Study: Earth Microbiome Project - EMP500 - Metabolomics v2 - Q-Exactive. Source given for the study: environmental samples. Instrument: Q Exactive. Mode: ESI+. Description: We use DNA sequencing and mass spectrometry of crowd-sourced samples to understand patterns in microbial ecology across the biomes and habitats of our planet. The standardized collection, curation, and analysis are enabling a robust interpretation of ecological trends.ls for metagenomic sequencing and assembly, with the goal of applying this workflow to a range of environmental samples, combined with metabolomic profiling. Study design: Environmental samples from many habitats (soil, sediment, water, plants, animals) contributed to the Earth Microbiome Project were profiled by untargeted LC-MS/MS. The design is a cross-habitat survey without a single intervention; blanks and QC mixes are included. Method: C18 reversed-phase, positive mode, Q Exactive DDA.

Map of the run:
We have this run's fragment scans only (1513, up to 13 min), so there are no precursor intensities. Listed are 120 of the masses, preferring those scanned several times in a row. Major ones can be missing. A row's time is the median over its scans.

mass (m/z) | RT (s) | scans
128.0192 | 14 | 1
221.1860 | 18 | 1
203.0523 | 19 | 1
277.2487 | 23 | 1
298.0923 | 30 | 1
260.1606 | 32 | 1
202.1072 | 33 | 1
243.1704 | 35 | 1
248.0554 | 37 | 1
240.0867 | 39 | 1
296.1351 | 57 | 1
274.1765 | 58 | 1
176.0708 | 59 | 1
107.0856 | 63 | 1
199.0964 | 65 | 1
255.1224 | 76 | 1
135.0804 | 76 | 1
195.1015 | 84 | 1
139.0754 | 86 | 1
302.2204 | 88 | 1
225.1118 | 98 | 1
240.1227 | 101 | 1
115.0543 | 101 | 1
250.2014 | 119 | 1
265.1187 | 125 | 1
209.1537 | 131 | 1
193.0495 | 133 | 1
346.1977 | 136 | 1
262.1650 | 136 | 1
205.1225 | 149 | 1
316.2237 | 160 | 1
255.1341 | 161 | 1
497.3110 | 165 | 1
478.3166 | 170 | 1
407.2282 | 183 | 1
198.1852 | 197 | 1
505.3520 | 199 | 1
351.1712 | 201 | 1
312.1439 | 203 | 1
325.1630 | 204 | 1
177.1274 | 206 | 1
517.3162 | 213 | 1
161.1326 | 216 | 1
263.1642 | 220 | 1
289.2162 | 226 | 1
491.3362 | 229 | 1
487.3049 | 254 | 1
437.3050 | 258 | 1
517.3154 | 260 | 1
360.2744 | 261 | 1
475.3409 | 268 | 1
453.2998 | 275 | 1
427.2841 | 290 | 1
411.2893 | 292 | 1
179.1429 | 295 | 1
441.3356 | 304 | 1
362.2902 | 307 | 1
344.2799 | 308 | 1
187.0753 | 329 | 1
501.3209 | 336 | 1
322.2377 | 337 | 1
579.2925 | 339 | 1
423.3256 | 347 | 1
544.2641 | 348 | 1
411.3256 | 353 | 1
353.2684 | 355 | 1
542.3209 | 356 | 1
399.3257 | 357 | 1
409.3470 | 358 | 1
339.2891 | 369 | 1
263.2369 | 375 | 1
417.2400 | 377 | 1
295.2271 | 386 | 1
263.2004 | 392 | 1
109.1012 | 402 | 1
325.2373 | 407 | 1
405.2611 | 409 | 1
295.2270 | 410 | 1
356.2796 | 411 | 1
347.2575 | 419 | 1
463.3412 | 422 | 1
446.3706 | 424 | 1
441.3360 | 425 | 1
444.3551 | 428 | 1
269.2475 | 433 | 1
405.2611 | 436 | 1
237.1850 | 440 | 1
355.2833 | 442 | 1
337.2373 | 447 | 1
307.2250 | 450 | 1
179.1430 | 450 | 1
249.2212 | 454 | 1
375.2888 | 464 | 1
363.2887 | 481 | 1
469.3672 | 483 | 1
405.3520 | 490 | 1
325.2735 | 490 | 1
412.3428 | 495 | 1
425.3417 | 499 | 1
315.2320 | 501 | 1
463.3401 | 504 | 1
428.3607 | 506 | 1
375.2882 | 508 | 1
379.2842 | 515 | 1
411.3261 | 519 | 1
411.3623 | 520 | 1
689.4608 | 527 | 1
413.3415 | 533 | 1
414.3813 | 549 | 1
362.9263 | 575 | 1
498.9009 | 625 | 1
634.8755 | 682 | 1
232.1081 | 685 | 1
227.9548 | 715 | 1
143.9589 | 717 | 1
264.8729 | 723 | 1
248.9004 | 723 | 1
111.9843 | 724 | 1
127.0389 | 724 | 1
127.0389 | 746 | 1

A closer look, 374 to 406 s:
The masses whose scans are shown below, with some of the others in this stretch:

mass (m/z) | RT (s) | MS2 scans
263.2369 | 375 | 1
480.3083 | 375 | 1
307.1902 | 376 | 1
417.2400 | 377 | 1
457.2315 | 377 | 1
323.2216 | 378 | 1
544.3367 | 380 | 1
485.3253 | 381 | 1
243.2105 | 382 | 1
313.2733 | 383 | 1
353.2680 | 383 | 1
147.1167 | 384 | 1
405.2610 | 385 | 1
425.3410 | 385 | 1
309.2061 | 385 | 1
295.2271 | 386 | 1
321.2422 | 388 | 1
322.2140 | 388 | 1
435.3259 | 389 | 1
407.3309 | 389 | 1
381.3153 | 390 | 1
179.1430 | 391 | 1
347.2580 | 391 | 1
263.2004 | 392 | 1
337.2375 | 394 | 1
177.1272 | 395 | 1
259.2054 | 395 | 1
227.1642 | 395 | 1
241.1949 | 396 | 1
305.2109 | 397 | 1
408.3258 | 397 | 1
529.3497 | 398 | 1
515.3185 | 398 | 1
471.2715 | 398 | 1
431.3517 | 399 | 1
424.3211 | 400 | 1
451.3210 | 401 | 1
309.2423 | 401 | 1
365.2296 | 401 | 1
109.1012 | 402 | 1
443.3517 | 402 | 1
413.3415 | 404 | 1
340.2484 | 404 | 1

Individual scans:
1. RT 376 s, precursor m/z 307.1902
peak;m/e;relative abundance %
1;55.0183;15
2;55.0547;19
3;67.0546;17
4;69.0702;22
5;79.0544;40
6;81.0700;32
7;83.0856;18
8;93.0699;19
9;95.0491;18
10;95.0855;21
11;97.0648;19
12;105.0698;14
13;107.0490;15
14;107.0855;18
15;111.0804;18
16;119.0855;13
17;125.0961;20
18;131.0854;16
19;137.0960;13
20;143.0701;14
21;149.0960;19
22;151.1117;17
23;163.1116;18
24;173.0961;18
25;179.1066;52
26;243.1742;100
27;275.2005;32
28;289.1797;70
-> A weak lead: FA 18:5;O2, C18H26O4, [M+H]+.
Peaks: 289.1797 = C18H25O3+ loss of H2O; 243.1742 = C17H23O+ loss of CH2O2 + H2O; 179.1066 = C11H15O2+ loss of C7H12O2; 173.0961 = C12H13O+ loss of C6H14O3; 163.1116 = C11H15O+ loss of C7H12O3; 151.1117 = C10H15O+ loss of C8H12O3; 149.0960 = C10H13O+ loss of C8H14O3; 143.0701 = C7H11O3+ loss of C11H16O; 137.0960 = C9H13O+ loss of C9H14O3; 125.0961 = C8H13O+ loss of C10H14O3; 119.0855 = C9H11+ loss of C9H16O4; 111.0804 = C7H11O+ loss of C11H16O3; 107.0855 = C8H11+; 107.0490 = C7H7O+; 105.0698 = C8H9+; 97.0648 = C6H9O+; 95.0855 = C7H11+; 95.0491 = C6H7O+; 93.0699 = C7H9+; 83.0856 = C6H11+; 81.0700 = C6H9+; 79.0544 = C6H7+; 69.0702 = C5H9+; 67.0546 = C5H7+; 55.0547 = C4H7+; 55.0183 = C3H3O+

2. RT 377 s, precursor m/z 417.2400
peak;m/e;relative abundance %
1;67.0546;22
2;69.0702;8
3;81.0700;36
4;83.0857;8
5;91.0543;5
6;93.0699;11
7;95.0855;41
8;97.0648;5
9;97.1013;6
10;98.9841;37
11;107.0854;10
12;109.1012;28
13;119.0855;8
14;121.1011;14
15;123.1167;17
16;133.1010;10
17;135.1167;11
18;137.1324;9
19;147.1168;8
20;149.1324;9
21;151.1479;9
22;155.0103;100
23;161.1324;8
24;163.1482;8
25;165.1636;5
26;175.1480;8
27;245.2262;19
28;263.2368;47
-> Tentative composition C21H38O6P+.
Peaks: 263.2368 = C18H31O+ loss of C3H7O5P; 245.2262 = C18H29+ loss of C3H9O6P; 175.1480 = C13H19+; 165.1636 = C12H21+; 163.1482 = C12H19+; 155.0103 = C3H8O5P+; 151.1479 = C11H19+; 149.1324 = C11H17+; 137.1324 = C10H17+; 119.0855 = C9H11+; 109.1012 = C8H13+; 107.0854 = C8H11+; 98.9841 = H4O4P+; 97.1013 = C7H13+; 97.0648 = C6H9O+; 95.0855 = C7H11+; 93.0699 = C7H9+; 91.0543 = C7H7+; 83.0857 = C6H11+; 81.0700 = C6H9+; 69.0702 = C5H9+; 67.0546 = C5H7+
Possible structures for C21H37O6P [M+H]+ (probability): CPA(18:2(9Z,12Z)/0:0), CCCCCC=CCC=CCCCCCCCC(=O)OCC1COP(=O)(O)O1 43%; none of these 57%

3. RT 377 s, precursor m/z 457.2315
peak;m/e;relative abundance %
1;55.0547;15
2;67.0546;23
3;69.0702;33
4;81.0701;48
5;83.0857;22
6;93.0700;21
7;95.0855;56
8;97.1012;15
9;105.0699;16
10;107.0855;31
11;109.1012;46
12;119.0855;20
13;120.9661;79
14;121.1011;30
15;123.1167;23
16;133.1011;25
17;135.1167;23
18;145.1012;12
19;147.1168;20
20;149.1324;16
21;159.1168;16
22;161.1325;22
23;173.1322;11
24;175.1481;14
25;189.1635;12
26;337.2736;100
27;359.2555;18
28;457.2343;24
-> Ion formula C21H39NaO7P+; adduct and structure open. Likely class: Glycerophospholipids.
Peaks: 457.2343 = precursor; 359.2555 = C21H36NaO3+ loss of H3PO4; 189.1635 = C14H21+; 175.1481 = C13H19+; 173.1322 = C13H17+; 149.1324 = C11H17+; 119.0855 = C9H11+; 109.1012 = C8H13+; 107.0855 = C8H11+; 105.0699 = C8H9+; 97.1012 = C7H13+; 95.0855 = C7H11+; 93.0700 = C7H9+; 83.0857 = C6H11+; 81.0701 = C6H9+; 69.0702 = C5H9+; 67.0546 = C5H7+; 55.0547 = C4H7+

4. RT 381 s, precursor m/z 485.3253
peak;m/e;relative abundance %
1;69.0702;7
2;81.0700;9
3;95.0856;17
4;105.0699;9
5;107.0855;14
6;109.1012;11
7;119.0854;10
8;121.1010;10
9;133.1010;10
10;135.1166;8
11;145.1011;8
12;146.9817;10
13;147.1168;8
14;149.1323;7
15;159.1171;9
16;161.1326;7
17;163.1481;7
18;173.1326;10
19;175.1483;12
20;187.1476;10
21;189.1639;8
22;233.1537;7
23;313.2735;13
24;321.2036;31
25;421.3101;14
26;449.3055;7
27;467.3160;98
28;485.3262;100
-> Ion C30H45O5+, likely [M+H]+ of C30H44O5; structure open.
Peaks: 485.3262 = precursor; 467.3160 = C30H43O4+ loss of H2O; 449.3055 = C30H41O3+ loss of 2 H2O; 421.3101 = C29H41O2+ loss of CH2O2 + H2O; 313.2735 = C19H37O3+ loss of C11H8O2; 233.1537 = C15H21O2+; 189.1639 = C14H21+; 187.1476 = C14H19+; 175.1483 = C13H19+; 173.1326 = C13H17+; 163.1481 = C12H19+; 149.1323 = C11H17+; 119.0854 = C9H11+; 109.1012 = C8H13+; 107.0855 = C8H11+; 105.0699 = C8H9+; 95.0856 = C7H11+; 81.0700 = C6H9+; 69.0702 = C5H9+
Possible structures for C30H44O5 [M+H]+ (probability): CC1(C(=O)O)CCC2(C)CCC3(C)C(=CC(=O)C4C5(C)CCC(=O)OC(C)(C)C5CCC43C)C2C1 7%; CC1(C(=O)O)CCC2(C)CCC3(C)C(=CC(=O)C4C5(C)C(O)C6OC6C(C)(C)C5CCC43C)C2C1 4%; none of these 89%

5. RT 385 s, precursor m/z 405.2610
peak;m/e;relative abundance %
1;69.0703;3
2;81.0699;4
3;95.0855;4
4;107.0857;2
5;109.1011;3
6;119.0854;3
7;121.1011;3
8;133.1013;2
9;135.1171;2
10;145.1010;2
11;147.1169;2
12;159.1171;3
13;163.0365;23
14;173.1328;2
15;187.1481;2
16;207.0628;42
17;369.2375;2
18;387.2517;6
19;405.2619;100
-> Ion C22H38NaO5+, likely [M+Na]+ of C22H38O5; structure open.
Peaks: 405.2619 = precursor; 387.2517 = C22H36NaO4+ loss of H2O; 207.0628 = C9H12NaO4+ loss of C13H26O; 187.1481 = C14H19+; 173.1328 = C13H17+; 163.0365 = C7H8NaO3+; 119.0854 = C9H11+; 109.1011 = C8H13+; 107.0857 = C8H11+; 95.0855 = C7H11+; 81.0699 = C6H9+; 69.0703 = C5H9+

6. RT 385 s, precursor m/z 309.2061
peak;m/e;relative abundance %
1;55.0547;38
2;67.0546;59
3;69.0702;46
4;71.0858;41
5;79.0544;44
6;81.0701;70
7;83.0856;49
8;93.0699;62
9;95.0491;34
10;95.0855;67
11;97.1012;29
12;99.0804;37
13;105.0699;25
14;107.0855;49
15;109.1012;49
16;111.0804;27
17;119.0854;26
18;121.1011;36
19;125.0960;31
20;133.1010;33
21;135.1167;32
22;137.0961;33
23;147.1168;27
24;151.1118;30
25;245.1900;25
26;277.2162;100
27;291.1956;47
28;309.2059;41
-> Ion formula C18H29O4+; adduct and structure open.
Peaks: 309.2059 = precursor; 291.1956 = C18H27O3+ loss of H2O; 245.1900 = C17H25O+ loss of CH2O2 + H2O; 151.1118 = C10H15O+ loss of C8H14O3; 137.0961 = C9H13O+ loss of C9H16O3; 125.0960 = C8H13O+ loss of C10H16O3; 119.0854 = C9H11+ loss of C9H18O4; 111.0804 = C7H11O+ loss of C11H18O3; 109.1012 = C8H13+; 107.0855 = C8H11+; 105.0699 = C8H9+; 99.0804 = C6H11O+; 97.1012 = C7H13+; 95.0855 = C7H11+; 95.0491 = C6H7O+; 93.0699 = C7H9+; 83.0856 = C6H11+; 81.0701 = C6H9+; 79.0544 = C6H7+; 71.0858 = C5H11+; 69.0702 = C5H9+; 67.0546 = C5H7+; 55.0547 = C4H7+

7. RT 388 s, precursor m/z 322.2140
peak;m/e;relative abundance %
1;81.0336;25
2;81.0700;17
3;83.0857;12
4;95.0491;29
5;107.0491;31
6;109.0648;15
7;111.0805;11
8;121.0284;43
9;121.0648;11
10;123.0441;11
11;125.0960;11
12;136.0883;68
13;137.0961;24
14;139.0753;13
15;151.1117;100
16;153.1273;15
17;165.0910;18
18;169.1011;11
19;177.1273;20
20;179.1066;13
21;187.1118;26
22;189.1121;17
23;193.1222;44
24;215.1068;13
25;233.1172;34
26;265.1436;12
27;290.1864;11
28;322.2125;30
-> Formula candidates: C15H33NO4P+ 0.64. Assuming C15H33NO4P+: assigned ions: 177.1273 C12H17O+, 169.1011 C13H13+, 153.1273 C10H17O+, 151.1117 C10H15O+, 137.0961 C9H13O+, 125.0960 C8H13O+, 121.0648 C8H9O+, 111.0805 C7H11O+, 109.0648 C7H9O+, 107.0491 C7H7O+, 95.0491 C6H7O+, 83.0857 C6H11+, 81.0700 C6H9+, 81.0336 C5H5O+.

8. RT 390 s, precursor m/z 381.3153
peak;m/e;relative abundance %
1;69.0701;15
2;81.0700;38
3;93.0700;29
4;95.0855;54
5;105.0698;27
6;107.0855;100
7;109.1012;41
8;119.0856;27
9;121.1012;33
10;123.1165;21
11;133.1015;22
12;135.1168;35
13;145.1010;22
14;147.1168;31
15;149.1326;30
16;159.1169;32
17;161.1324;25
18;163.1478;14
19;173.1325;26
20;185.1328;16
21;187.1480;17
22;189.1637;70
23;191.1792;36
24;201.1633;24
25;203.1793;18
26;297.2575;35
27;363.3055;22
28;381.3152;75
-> Ion formula C27H41O+; adduct and structure open.
Peaks: 381.3152 = precursor; 363.3055 = C27H39+ loss of H2O; 297.2575 = C22H33+ loss of C5H8O; 203.1793 = C15H23+ loss of C12H18O; 201.1633 = C15H21+ loss of C12H20O; 191.1792 = C14H23+ loss of C13H18O; 189.1637 = C14H21+ loss of C13H20O; 187.1480 = C14H19+ loss of C13H22O; 185.1328 = C14H17+ loss of C13H24O; 173.1325 = C13H17+; 163.1478 = C12H19+; 149.1326 = C11H17+; 119.0856 = C9H11+; 109.1012 = C8H13+; 107.0855 = C8H11+; 105.0698 = C8H9+; 95.0855 = C7H11+; 93.0700 = C7H9+; 81.0700 = C6H9+; 69.0701 = C5H9+

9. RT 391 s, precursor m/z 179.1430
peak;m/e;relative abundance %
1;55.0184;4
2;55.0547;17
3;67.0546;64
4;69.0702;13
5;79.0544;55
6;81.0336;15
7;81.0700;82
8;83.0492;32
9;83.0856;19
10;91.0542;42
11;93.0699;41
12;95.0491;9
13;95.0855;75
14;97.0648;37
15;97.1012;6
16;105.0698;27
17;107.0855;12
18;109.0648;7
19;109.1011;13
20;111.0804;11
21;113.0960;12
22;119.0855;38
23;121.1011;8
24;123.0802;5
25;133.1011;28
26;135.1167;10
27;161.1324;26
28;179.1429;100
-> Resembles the [M+H-H2O]+ spectrum of FA 18:2 (m/z 263.2369); the precursor differs by -C6H12. That gives C12H19O+.
Peaks: 179.1429 = precursor; 123.0802 = C8H11O+ loss of C4H8; 119.0855 = C9H11+ loss of C3H8O; 111.0804 = C7H11O+ loss of C5H8; 109.1011 = C8H13+ loss of C4H6O; 109.0648 = C7H9O+ loss of C5H10; 107.0855 = C8H11+ loss of C4H8O; 105.0698 = C8H9+ loss of C4H10O; 97.1012 = C7H13+ loss of C5H6O; 97.0648 = C6H9O+ loss of C6H10; 95.0855 = C7H11+ loss of C5H8O; 95.0491 = C6H7O+ loss of C6H12; 93.0699 = C7H9+ loss of C5H10O; 91.0542 = C7H7+ loss of C5H12O; 83.0856 = C6H11+ loss of C6H8O; 83.0492 = C5H7O+ loss of C7H12; 81.0700 = C6H9+ loss of C6H10O; 79.0544 = C6H7+ loss of C6H12O; 69.0702 = C5H9+ loss of C7H10O; 67.0546 = C5H7+ loss of C7H12O; 55.0547 = C4H7+ loss of C8H12O; 55.0184 = C3H3O+ loss of C9H16

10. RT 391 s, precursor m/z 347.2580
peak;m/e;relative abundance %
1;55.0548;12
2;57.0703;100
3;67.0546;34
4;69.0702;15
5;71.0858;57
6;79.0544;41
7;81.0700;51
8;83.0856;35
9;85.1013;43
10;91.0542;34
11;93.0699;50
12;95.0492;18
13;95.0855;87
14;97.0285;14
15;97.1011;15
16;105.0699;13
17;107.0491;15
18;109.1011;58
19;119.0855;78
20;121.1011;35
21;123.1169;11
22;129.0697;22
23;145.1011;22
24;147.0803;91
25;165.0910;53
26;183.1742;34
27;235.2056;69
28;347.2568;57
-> Ion formula C22H35O3+; adduct and structure open.
Peaks: 347.2568 = precursor; 235.2056 = C16H27O+ loss of C6H8O2; 183.1742 = C12H23O+ loss of C10H12O2; 165.0910 = C10H13O2+ loss of C12H22O; 147.0803 = C10H11O+; 129.0697 = C10H9+; 119.0855 = C9H11+; 109.1011 = C8H13+; 107.0491 = C7H7O+; 105.0699 = C8H9+; 97.1011 = C7H13+; 97.0285 = C5H5O2+; 95.0855 = C7H11+; 95.0492 = C6H7O+; 93.0699 = C7H9+; 91.0542 = C7H7+; 85.1013 = C6H13+; 83.0856 = C6H11+; 81.0700 = C6H9+; 79.0544 = C6H7+; 71.0858 = C5H11+; 69.0702 = C5H9+; 67.0546 = C5H7+; 57.0703 = C4H9+; 55.0548 = C4H7+

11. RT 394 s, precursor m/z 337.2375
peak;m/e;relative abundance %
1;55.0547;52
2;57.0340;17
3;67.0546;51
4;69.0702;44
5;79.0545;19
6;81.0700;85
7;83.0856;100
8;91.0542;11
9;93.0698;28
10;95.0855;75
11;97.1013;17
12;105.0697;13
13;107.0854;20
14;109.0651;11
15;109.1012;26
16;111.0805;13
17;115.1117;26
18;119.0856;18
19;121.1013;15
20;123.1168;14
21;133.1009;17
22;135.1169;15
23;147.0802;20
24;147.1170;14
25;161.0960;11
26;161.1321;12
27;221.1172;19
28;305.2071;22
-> Ion formula C20H33O4+; adduct and structure open. This scan alone may not settle the call.
Peaks: 221.1172 = C13H17O3+ loss of C7H16O; 161.0960 = C11H13O+ loss of C9H20O3; 147.0802 = C10H11O+ loss of C10H22O3; 119.0856 = C9H11+; 115.1117 = C7H15O+; 111.0805 = C7H11O+; 109.1012 = C8H13+; 109.0651 = C7H9O+; 107.0854 = C8H11+; 105.0697 = C8H9+; 97.1013 = C7H13+; 95.0855 = C7H11+; 93.0698 = C7H9+; 91.0542 = C7H7+; 83.0856 = C6H11+; 81.0700 = C6H9+; 79.0545 = C6H7+; 69.0702 = C5H9+; 67.0546 = C5H7+; 57.0340 = C3H5O+; 55.0547 = C4H7+

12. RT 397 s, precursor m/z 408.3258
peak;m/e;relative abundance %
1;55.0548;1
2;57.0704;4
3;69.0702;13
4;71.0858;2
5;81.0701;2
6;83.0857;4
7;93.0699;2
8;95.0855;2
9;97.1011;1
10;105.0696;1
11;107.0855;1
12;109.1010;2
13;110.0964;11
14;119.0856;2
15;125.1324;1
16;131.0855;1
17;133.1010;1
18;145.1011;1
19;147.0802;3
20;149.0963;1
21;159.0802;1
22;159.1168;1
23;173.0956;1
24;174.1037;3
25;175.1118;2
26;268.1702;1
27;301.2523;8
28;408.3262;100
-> Tentative composition C28H42NO+.
Peaks: 408.3262 = precursor; 301.2523 = C21H33O+ loss of C7H9N; 268.1702 = C18H22NO+ loss of C10H20; 175.1118 = C12H15O+; 174.1037 = C12H14O+•; 173.0956 = C12H13O+; 159.0802 = C11H11O+; 149.0963 = C10H13O+; 147.0802 = C10H11O+; 125.1324 = C9H17+; 119.0856 = C9H11+; 110.0964 = C7H12N+; 109.1010 = C8H13+; 107.0855 = C8H11+; 105.0696 = C8H9+; 97.1011 = C7H13+; 95.0855 = C7H11+; 93.0699 = C7H9+; 83.0857 = C6H11+; 81.0701 = C6H9+; 71.0858 = C5H11+; 69.0702 = C5H9+; 57.0704 = C4H9+; 55.0548 = C4H7+

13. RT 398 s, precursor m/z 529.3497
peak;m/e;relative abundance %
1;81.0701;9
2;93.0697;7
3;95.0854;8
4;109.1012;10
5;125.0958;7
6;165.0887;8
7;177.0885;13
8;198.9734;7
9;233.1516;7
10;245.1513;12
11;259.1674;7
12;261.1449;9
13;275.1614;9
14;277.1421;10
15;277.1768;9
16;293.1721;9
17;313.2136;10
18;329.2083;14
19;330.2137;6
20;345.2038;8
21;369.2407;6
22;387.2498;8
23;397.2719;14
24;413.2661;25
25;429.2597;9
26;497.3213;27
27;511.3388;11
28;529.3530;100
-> Tentative composition C30H50NaO6+.
Peaks: 529.3530 = precursor; 511.3388 = C30H48NaO5+ loss of H2O; 413.2661 = C24H38NaO4+ loss of C6H12O2; 397.2719 = C24H38NaO3+ loss of C6H12O3; 387.2498 = C22H36NaO4+ loss of C8H14O2; 369.2407 = C22H34NaO3+ loss of C8H16O3; 345.2038 = C19H30NaO4+ loss of C11H20O2; 329.2083 = C19H30NaO3+; 313.2136 = C19H30NaO2+; 293.1721 = C15H26NaO4+; 277.1768 = C15H26NaO3+; 275.1614 = C15H24NaO3+; 259.1674 = C15H24NaO2+; 245.1513 = C14H22NaO2+; 233.1516 = C13H22NaO2+; 177.0885 = C9H14NaO2+; 165.0887 = C8H14NaO2+; 125.0958 = C8H13O+; 109.1012 = C8H13+; 95.0854 = C7H11+; 93.0697 = C7H9+; 81.0701 = C6H9+

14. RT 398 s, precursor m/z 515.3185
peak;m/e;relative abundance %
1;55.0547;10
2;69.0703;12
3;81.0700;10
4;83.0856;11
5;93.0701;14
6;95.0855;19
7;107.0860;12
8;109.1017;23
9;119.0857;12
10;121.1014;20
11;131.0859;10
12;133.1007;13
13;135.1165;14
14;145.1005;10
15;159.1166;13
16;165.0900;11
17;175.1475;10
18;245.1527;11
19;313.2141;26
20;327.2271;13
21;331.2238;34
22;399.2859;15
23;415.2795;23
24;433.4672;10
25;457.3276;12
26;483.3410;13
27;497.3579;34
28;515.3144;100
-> By mass alone: 119.0857 C9H11+, 109.1017 C8H13+, 107.0860 C8H11+, 95.0855 C7H11+, 93.0701 C7H9+, 83.0856 C6H11+, 81.0700 C6H9+, 69.0703 C5H9+, 55.0547 C4H7+.

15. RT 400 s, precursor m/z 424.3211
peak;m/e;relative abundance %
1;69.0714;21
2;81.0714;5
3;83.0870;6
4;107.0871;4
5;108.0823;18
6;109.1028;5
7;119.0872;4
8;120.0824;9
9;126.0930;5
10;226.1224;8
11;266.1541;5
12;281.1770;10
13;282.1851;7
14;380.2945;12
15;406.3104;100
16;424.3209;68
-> Mass differences fit H2O to 406.3104. Formula candidates: C28H42NO2+ 0.96. If right, neutral C28H41NO2, [M+H]+. Assuming C28H42NO2+: assigned ions: 406.3104 C28H40NO+, 380.2945 C26H38NO+, 282.1851 C19H24NO+, 266.1541 C18H20NO+, 226.1224 C15H16NO+.

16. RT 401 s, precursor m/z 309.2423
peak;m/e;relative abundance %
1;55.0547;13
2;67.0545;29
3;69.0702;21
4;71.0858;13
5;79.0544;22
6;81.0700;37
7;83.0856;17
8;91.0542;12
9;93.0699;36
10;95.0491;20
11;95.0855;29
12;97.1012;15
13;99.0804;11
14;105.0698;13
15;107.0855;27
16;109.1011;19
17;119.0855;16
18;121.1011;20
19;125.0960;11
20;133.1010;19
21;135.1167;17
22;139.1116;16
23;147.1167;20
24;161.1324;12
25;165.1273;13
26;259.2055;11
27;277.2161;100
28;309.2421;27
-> A weak lead: FA 18:3;O methyl ester, C19H32O3, [M+H]+.
Peaks: 309.2421 = precursor; 277.2161 = C18H29O2+ loss of CH4O; 259.2055 = C18H27O+; 165.1273 = C11H17O+ loss of C8H16O2; 139.1116 = C9H15O+ loss of C10H18O2; 125.0960 = C8H13O+ loss of C11H20O2; 119.0855 = C9H11+ loss of C10H22O3; 109.1011 = C8H13+; 107.0855 = C8H11+; 105.0698 = C8H9+; 99.0804 = C6H11O+; 97.1012 = C7H13+; 95.0855 = C7H11+; 95.0491 = C6H7O+; 93.0699 = C7H9+; 91.0542 = C7H7+; 83.0856 = C6H11+; 81.0700 = C6H9+; 79.0544 = C6H7+; 71.0858 = C5H11+; 69.0702 = C5H9+; 67.0545 = C5H7+; 55.0547 = C4H7+

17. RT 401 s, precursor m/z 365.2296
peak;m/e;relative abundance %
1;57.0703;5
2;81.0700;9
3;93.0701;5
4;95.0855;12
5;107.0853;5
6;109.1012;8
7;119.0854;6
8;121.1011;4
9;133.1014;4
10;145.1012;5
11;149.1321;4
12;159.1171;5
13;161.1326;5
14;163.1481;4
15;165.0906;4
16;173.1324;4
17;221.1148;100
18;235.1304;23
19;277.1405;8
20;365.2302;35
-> Ion C19H34NaO5+, likely [M+Na]+ of C19H34O5; structure open. This scan alone may not settle the call.
Peaks: 365.2302 = precursor; 277.1405 = C14H22NaO4+ loss of C5H12O; 235.1304 = C12H20NaO3+ loss of C7H14O2; 221.1148 = C11H18NaO3+ loss of C8H16O2; 173.1324 = C13H17+; 165.0906 = C10H13O2+; 163.1481 = C12H19+; 149.1321 = C11H17+; 119.0854 = C9H11+; 109.1012 = C8H13+; 107.0853 = C8H11+; 95.0855 = C7H11+; 93.0701 = C7H9+; 81.0700 = C6H9+; 57.0703 = C4H9+

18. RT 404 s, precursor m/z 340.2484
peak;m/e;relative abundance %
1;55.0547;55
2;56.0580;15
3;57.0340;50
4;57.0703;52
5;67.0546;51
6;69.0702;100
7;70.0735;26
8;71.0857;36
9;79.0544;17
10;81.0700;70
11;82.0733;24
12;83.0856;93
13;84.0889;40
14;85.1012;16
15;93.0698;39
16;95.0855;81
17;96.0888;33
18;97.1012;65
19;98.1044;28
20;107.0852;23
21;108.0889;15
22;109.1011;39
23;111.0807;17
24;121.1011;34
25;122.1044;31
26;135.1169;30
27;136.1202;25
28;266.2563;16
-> Ion C19H34NO4+, likely [M+NH4]+ of C19H30O4; structure open.
Peaks: 111.0807 = C7H11O+; 109.1011 = C8H13+; 107.0852 = C8H11+; 97.1012 = C7H13+; 95.0855 = C7H11+; 93.0698 = C7H9+; 85.1012 = C6H13+; 83.0856 = C6H11+; 81.0700 = C6H9+; 79.0544 = C6H7+; 71.0857 = C5H11+; 69.0702 = C5H9+; 67.0546 = C5H7+; 57.0703 = C4H9+; 57.0340 = C3H5O+; 55.0547 = C4H7+

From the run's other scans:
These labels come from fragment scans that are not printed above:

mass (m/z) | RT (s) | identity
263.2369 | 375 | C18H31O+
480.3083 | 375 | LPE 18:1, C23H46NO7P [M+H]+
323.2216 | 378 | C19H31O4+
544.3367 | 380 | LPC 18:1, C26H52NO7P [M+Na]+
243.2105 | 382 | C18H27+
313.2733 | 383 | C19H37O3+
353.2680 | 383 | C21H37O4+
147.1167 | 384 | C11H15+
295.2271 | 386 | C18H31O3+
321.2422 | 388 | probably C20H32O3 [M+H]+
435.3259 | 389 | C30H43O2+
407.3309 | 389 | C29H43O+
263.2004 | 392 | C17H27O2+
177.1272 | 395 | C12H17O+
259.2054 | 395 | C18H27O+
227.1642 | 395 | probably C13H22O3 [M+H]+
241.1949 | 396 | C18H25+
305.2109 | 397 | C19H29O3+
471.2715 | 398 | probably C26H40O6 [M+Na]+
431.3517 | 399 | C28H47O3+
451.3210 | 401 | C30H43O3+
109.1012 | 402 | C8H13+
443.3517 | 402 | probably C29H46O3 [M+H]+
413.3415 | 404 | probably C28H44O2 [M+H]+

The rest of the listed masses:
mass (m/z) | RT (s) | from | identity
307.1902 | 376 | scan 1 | tentatively FA 18:5;O2, C18H26O4 [M+H]+
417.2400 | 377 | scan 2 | tentatively C21H38O6P+
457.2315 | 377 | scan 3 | C21H39NaO7P+
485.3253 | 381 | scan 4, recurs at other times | probably C30H44O5 [M+H]+ (perhaps background, or a peak's tail)
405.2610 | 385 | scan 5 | probably C22H38O5 [M+Na]+
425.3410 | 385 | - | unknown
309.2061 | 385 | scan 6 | C18H29O4+
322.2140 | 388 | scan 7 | unknown
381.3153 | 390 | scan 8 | C27H41O+
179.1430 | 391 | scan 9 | C12H19O+
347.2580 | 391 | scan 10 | C22H35O3+
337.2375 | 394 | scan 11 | probably C20H33O4+
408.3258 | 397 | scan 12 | tentatively C28H42NO+
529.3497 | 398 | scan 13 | tentatively C30H50NaO6+
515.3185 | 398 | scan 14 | unknown
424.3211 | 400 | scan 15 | unknown
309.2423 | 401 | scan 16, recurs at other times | tentatively FA 18:3;O methyl ester, C19H32O3 [M+H]+ (perhaps background, or a peak's tail)
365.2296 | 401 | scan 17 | probably C19H34O5 [M+Na]+
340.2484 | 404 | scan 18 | probably C19H30O4 [M+NH4]+